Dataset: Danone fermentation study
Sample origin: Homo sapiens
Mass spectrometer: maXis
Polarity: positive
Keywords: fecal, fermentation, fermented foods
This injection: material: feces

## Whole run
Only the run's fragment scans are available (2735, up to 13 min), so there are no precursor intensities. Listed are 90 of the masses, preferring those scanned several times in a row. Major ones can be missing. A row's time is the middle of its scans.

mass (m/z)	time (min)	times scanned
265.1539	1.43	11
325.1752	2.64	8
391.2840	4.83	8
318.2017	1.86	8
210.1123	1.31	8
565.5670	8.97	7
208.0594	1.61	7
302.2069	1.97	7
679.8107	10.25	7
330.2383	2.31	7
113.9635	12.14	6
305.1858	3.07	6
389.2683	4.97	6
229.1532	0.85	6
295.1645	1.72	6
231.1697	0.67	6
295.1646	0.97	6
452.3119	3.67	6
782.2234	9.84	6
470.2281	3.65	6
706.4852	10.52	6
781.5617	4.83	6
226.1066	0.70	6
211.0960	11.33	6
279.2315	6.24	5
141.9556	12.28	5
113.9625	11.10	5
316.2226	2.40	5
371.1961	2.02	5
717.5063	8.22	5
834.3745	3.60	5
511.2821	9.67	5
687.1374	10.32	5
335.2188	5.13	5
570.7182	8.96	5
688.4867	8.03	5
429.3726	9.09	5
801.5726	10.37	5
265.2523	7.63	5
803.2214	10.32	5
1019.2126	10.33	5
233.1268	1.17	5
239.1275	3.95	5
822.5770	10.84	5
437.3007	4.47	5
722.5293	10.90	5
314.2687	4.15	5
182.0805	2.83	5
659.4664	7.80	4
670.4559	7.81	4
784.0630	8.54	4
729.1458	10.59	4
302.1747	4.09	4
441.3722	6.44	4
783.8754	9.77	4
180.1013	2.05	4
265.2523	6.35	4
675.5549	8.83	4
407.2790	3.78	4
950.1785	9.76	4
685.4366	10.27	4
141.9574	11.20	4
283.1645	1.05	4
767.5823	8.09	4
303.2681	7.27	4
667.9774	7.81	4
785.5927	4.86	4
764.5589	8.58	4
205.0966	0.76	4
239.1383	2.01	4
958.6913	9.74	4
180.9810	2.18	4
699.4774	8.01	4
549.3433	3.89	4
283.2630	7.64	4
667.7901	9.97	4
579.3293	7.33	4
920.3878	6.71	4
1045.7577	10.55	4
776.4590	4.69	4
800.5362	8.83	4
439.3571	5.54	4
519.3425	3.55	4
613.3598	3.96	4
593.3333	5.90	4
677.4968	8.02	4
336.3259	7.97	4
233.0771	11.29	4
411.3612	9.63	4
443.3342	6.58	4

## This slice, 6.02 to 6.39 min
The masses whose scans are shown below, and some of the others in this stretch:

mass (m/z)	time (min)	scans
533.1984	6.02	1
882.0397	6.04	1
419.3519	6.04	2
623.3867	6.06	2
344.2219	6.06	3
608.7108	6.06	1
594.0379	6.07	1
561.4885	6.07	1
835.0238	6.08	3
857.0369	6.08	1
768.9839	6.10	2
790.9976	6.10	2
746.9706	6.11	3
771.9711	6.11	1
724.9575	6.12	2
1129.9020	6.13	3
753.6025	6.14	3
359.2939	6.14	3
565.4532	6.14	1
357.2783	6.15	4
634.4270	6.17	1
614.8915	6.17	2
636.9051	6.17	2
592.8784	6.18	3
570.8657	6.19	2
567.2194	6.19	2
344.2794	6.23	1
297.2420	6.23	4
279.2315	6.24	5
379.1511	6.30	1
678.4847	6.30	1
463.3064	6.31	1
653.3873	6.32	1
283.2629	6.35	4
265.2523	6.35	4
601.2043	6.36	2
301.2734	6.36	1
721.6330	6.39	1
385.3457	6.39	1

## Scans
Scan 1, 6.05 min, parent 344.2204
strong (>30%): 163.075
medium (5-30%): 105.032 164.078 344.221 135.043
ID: Candidate ion formulas, none certain: C21H30NO3+ 0.45.

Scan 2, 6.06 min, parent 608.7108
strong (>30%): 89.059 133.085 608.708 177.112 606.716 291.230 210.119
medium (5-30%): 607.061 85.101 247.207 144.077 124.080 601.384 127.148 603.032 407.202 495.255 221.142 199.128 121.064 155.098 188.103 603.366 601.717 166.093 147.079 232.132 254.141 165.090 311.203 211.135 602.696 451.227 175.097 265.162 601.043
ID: By mass alone: 127.148 C9H19+, 85.101 C6H13+.

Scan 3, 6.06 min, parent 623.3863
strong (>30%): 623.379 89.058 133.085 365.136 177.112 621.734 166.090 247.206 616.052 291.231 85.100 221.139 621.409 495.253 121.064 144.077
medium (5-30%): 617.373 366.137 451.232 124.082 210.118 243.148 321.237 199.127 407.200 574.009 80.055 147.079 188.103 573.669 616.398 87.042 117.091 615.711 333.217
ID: By mass alone: 121.064 C8H9O+, 85.100 C6H13+.

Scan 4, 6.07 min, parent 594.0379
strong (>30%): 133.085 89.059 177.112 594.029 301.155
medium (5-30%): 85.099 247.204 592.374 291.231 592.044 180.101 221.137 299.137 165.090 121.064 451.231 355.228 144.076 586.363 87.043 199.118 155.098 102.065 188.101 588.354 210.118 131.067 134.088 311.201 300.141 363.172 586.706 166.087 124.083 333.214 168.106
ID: By mass alone: 144.076 C5H10N3O2+, 133.085 C6H13O3+, 121.064 C8H9O+. Often a marker: 133.085 (polyethylene glycol unit); isomers are possible.

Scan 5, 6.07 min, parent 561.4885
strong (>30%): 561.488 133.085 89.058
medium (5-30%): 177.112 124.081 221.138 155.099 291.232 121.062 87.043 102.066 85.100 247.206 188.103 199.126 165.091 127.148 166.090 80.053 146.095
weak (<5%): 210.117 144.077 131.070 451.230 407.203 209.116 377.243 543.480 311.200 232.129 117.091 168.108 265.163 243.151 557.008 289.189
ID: The ion is C36H65O4+. This scan alone may not settle the call.

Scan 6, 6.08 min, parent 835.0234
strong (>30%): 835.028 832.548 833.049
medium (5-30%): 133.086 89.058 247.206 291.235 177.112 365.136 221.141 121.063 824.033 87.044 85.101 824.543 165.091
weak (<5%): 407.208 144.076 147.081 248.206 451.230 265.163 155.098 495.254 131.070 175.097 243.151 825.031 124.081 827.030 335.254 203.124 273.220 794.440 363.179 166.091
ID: By mass alone: 144.076 C5H10N3O2+, 133.086 C6H13O3+, 131.070 C6H11O3+, 87.044 C4H7O2+, 85.101 C6H13+. Often a marker: 133.086 (polyethylene glycol unit); isomers are possible.

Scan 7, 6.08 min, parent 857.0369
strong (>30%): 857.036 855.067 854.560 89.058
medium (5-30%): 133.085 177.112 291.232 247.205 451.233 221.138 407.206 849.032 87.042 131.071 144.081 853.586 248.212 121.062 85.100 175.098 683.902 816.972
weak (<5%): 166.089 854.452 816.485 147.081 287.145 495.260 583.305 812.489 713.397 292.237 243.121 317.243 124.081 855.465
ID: By mass alone: 133.085 C6H13O3+, 85.100 C6H13+. Often a marker: 133.085 (polyethylene glycol unit); isomers are possible.

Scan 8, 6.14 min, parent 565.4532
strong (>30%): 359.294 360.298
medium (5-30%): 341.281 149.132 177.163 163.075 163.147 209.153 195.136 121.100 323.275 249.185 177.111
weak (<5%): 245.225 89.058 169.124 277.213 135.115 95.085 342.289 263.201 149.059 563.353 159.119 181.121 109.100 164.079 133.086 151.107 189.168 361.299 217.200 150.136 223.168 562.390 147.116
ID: By mass alone: 163.147 C12H19+, 121.100 C9H13+.

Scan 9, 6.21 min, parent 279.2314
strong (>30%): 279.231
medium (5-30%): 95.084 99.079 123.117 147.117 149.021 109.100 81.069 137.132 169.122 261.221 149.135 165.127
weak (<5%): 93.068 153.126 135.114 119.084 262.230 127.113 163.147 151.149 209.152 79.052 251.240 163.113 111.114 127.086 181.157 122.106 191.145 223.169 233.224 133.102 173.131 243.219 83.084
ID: The ion is C18H31O2+. (p = 1.00).
Peaks: 81.069 C6H9+ | 95.084 C7H11+ | 99.079 C6H11O+ | 109.100 C8H13+ | 119.084 C9H11+ | 137.132 C10H17+ | 147.117 C11H15+ | 153.126 C10H17O+ | 163.147 C12H19+ | 165.127 C11H17O+ | 169.122 C10H17O2+ | 181.157 C12H21O+ (loss of C6H10O) | 209.152 C13H21O2+ (loss of C5H10) | 279.231 C18H31O2+ (precursor)

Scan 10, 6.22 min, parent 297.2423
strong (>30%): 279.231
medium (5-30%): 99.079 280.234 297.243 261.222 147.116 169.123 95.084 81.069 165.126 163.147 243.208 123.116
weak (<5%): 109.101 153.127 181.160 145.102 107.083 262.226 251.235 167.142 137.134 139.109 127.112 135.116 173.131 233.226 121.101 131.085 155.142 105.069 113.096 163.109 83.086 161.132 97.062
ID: Likely formula C18H32O3 ([M+H]+, ion C18H33O3+). (p = 0.94).
Peaks: 81.069 C6H9+ | 99.079 C6H11O+ | 109.101 C8H13+ | 123.116 C9H15+ | 147.116 C11H15+ | 153.127 C10H17O+ | 163.147 C12H19+ | 165.126 C11H17O+ | 251.235 C17H31O+ (loss of CH2O2) | 279.231 C18H31O2+ (loss of H2O) | 297.243 C18H33O3+ (precursor)

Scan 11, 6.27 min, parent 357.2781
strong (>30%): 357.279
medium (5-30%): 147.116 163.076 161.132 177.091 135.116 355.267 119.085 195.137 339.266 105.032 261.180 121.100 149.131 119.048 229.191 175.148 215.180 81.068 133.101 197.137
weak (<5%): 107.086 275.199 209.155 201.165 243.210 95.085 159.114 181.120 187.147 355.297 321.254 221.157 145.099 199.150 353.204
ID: Losses from the precursor: H2O to 339.266. By mass alone: 149.131 C11H17+, 147.116 C11H15+, 135.116 C10H15+, 133.101 C10H13+, 119.085 C9H11+, 95.085 C7H11+.

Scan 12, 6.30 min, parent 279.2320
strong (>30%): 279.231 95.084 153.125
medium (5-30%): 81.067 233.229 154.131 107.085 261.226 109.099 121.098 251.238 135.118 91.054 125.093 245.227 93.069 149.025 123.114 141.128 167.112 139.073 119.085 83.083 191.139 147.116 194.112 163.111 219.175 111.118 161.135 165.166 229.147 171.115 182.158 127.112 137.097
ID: Elutes with scan 10, and together they fit one molecule, C18H32O3, as [M+H]+ there and [M+H-H2O]+ here. That would make the ion C18H31O2+.

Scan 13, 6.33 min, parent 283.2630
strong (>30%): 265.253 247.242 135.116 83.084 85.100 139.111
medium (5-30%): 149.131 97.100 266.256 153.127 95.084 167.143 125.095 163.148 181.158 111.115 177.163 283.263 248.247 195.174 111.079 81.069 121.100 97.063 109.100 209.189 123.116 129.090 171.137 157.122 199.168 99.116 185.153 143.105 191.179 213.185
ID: Likely formula C18H34O2 ([M+H]+, ion C18H35O2+). (p = 0.76). Class: Fatty Acyls.
Peaks: 81.069 C6H9+ | 83.084 C6H11+ | 85.100 C6H13+ | 95.084 C7H11+ | 97.063 C6H9O+ | 97.100 C7H13+ | 99.116 C7H15+ | 109.100 C8H13+ | 121.100 C9H13+ | 123.116 C9H15+ | 125.095 C8H13O+ | 129.090 C7H13O2+ | 135.116 C10H15+ | 139.111 C9H15O+ | 149.131 C11H17+ | 153.127 C10H17O+ | 157.122 C9H17O2+ | 167.143 C11H19O+ | 171.137 C10H19O2+ | 181.158 C12H21O+ | 185.153 C11H21O2+ (loss of C7H14) | 195.174 C13H23O+ (loss of C5H12O) | 199.168 C12H23O2+ (loss of C6H12) | 209.189 C14H25O+ (loss of C4H10O) | 213.185 C13H25O2+ (loss of C5H10) | 283.263 C18H35O2+ (precursor)

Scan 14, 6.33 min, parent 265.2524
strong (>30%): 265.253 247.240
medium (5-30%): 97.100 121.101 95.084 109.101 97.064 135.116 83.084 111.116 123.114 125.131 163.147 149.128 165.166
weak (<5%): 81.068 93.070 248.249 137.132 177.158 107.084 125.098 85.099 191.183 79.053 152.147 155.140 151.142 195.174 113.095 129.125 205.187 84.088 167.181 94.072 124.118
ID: Elutes with scan 13, and the two masses fit one molecule, C18H34O2, as [M+H]+ there and [M+H-H2O]+ here. From this scan alone: Losses from the precursor: H2O to 247.240. By mass alone: 163.147 C12H19+, 137.132 C10H17+, 135.116 C10H15+, 125.131 C9H17+, 121.101 C9H13+, 113.095 C7H13O+, 111.116 C8H15+, 109.101 C8H13+, 97.064 C6H9O+.

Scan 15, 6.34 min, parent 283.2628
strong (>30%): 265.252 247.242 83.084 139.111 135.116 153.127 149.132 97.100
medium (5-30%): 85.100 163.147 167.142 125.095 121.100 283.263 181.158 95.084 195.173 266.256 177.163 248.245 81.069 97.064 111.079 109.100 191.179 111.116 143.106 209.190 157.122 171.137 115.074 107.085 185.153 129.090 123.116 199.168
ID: The ion is C18H35O2+. (p = 1.00).
Peaks: 81.069 C6H9+ | 83.084 C6H11+ | 85.100 C6H13+ | 95.084 C7H11+ | 97.064 C6H9O+ | 97.100 C7H13+ | 107.085 C8H11+ | 109.100 C8H13+ | 111.079 C7H11O+ | 111.116 C8H15+ | 115.074 C6H11O2+ | 121.100 C9H13+ | 123.116 C9H15+ | 125.095 C8H13O+ | 129.090 C7H13O2+ | 135.116 C10H15+ | 139.111 C9H15O+ | 143.106 C8H15O2+ | 149.132 C11H17+ | 153.127 C10H17O+ | 157.122 C9H17O2+ | 167.142 C11H19O+ | 171.137 C10H19O2+ | 181.158 C12H21O+ | 185.153 C11H21O2+ (loss of C7H14) | 195.173 C13H23O+ (loss of C5H12O) | 199.168 C12H23O2+ (loss of C6H12) | 209.190 C14H25O+ (loss of C4H10O) | 265.252 C18H33O+ (loss of H2O) | 283.263 C18H35O2+ (precursor)

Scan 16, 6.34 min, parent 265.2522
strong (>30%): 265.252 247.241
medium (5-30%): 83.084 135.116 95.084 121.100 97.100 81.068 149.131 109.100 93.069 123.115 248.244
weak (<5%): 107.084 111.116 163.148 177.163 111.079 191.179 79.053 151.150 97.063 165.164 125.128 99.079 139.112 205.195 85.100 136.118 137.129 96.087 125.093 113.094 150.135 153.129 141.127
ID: Comes out with scan 13, and together they fit one molecule, C18H34O2, as [M+H]+ there and [M+H-H2O]+ here. The ion is then C18H33O+.
Peaks: 79.053 C6H7+ | 81.068 C6H9+ | 85.100 C6H13+ | 93.069 C7H9+ | 97.100 C7H13+ | 107.084 C8H11+ | 109.100 C8H13+ | 111.079 C7H11O+ | 111.116 C8H15+ | 121.100 C9H13+ | 135.116 C10H15+ | 139.112 C9H15O+ | 149.131 C11H17+ | 177.163 C13H21+ (loss of C5H12O) | 191.179 C14H23+ (loss of C4H10O) | 205.195 C15H25+ (loss of C3H8O) | 247.241 C18H31+ (loss of H2O) | 265.252 C18H33O+ (precursor)

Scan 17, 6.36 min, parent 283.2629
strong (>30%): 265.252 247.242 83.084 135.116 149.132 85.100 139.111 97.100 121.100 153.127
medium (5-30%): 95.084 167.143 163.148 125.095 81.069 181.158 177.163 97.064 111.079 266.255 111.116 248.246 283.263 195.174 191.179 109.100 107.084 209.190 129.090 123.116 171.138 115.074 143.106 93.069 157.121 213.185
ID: The ion is C18H35O2+. Possibly formed in the source. (p = 1.00).
Peaks: 81.069 C6H9+ | 83.084 C6H11+ | 85.100 C6H13+ | 93.069 C7H9+ | 95.084 C7H11+ | 97.064 C6H9O+ | 97.100 C7H13+ | 107.084 C8H11+ | 109.100 C8H13+ | 111.079 C7H11O+ | 111.116 C8H15+ | 115.074 C6H11O2+ | 121.100 C9H13+ | 123.116 C9H15+ | 125.095 C8H13O+ | 129.090 C7H13O2+ | 135.116 C10H15+ | 139.111 C9H15O+ | 143.106 C8H15O2+ | 149.132 C11H17+ | 153.127 C10H17O+ | 157.121 C9H17O2+ | 167.143 C11H19O+ | 171.138 C10H19O2+ | 181.158 C12H21O+ | 283.263 C18H35O2+ (precursor)

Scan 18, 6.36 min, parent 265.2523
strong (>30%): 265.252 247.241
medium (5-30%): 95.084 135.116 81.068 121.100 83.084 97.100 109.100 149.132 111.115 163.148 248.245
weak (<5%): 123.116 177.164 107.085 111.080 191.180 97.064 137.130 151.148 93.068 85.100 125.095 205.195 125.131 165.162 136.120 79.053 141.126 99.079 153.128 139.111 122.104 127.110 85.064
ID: Elutes with scan 13, and together they fit one molecule, C18H34O2, as [M+H]+ there and [M+H-H2O]+ here. So this ion is probably C18H33O+.
Peaks: 85.100 C6H13+ | 93.068 C7H9+ | 95.084 C7H11+ | 97.064 C6H9O+ | 97.100 C7H13+ | 107.085 C8H11+ | 109.100 C8H13+ | 111.080 C7H11O+ | 121.100 C9H13+ | 123.116 C9H15+ | 125.095 C8H13O+ | 125.131 C9H17+ | 135.116 C10H15+ | 149.132 C11H17+ | 151.148 C11H19+ | 163.148 C12H19+ | 165.162 C12H21+ | 177.164 C13H21+ (loss of C5H12O) | 205.195 C15H25+ (loss of C3H8O) | 247.241 C18H31+ (loss of H2O) | 265.252 C18H33O+ (precursor)

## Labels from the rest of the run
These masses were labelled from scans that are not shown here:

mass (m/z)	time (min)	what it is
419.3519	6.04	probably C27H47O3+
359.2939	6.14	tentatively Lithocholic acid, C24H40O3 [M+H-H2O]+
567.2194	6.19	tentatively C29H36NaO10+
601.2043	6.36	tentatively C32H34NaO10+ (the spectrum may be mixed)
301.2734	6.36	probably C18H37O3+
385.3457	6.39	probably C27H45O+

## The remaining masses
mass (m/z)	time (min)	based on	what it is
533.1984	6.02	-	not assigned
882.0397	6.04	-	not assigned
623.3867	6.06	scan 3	not assigned
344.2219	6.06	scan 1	not assigned
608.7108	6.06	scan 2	not assigned
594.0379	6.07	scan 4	not assigned
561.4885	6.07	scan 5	probably C36H65O4+
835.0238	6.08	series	likely a PEG-type polymer or detergent, in a series with steps of C2H4O
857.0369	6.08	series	likely a PEG-type polymer or detergent, in a series with steps of C2H4O
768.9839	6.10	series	likely a PEG-type polymer or detergent, in a series with steps of C2H4O
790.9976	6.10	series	likely a PEG-type polymer or detergent, in a series with steps of C2H4O
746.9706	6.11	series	likely a PEG-type polymer or detergent, in a series with steps of C2H4O
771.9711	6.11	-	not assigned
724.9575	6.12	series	likely a PEG-type polymer or detergent, in a series with steps of C2H4O
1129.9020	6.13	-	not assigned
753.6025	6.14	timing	probably [2M+H]+ of the molecule that gives 359.2939 (tentatively Lithocholic acid)
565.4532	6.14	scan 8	not assigned
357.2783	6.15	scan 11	not assigned
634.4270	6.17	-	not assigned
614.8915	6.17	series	likely a PEG-type polymer or detergent, in a series with steps of C2H4O
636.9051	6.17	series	likely a PEG-type polymer or detergent, in a series with steps of C2H4O
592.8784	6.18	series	likely a PEG-type polymer or detergent, in a series with steps of C2H4O
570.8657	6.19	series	likely a PEG-type polymer or detergent, in a series with steps of C2H4O
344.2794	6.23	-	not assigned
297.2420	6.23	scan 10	probably C18H32O3 [M+H]+
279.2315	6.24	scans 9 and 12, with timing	probably [M+H-H2O]+ of the molecule that gives 297.2420 (C18H32O3)
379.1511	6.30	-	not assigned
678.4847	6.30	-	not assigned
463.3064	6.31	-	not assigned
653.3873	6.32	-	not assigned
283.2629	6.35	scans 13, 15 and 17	probably C18H34O2 [M+H]+
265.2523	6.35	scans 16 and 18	C18H33O+
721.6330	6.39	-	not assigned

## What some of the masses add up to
- At 6.14 min, 2 masses probably come from one molecule, tentatively Lithocholic acid (C24H40O3): 359.2939 [M+H-H2O]+ and 753.6025 [2M+H]+.
- At 6.23 min, 2 masses probably come from one molecule, C18H32O3: 297.2420 [M+H]+ and 279.2315 [M+H-H2O]+.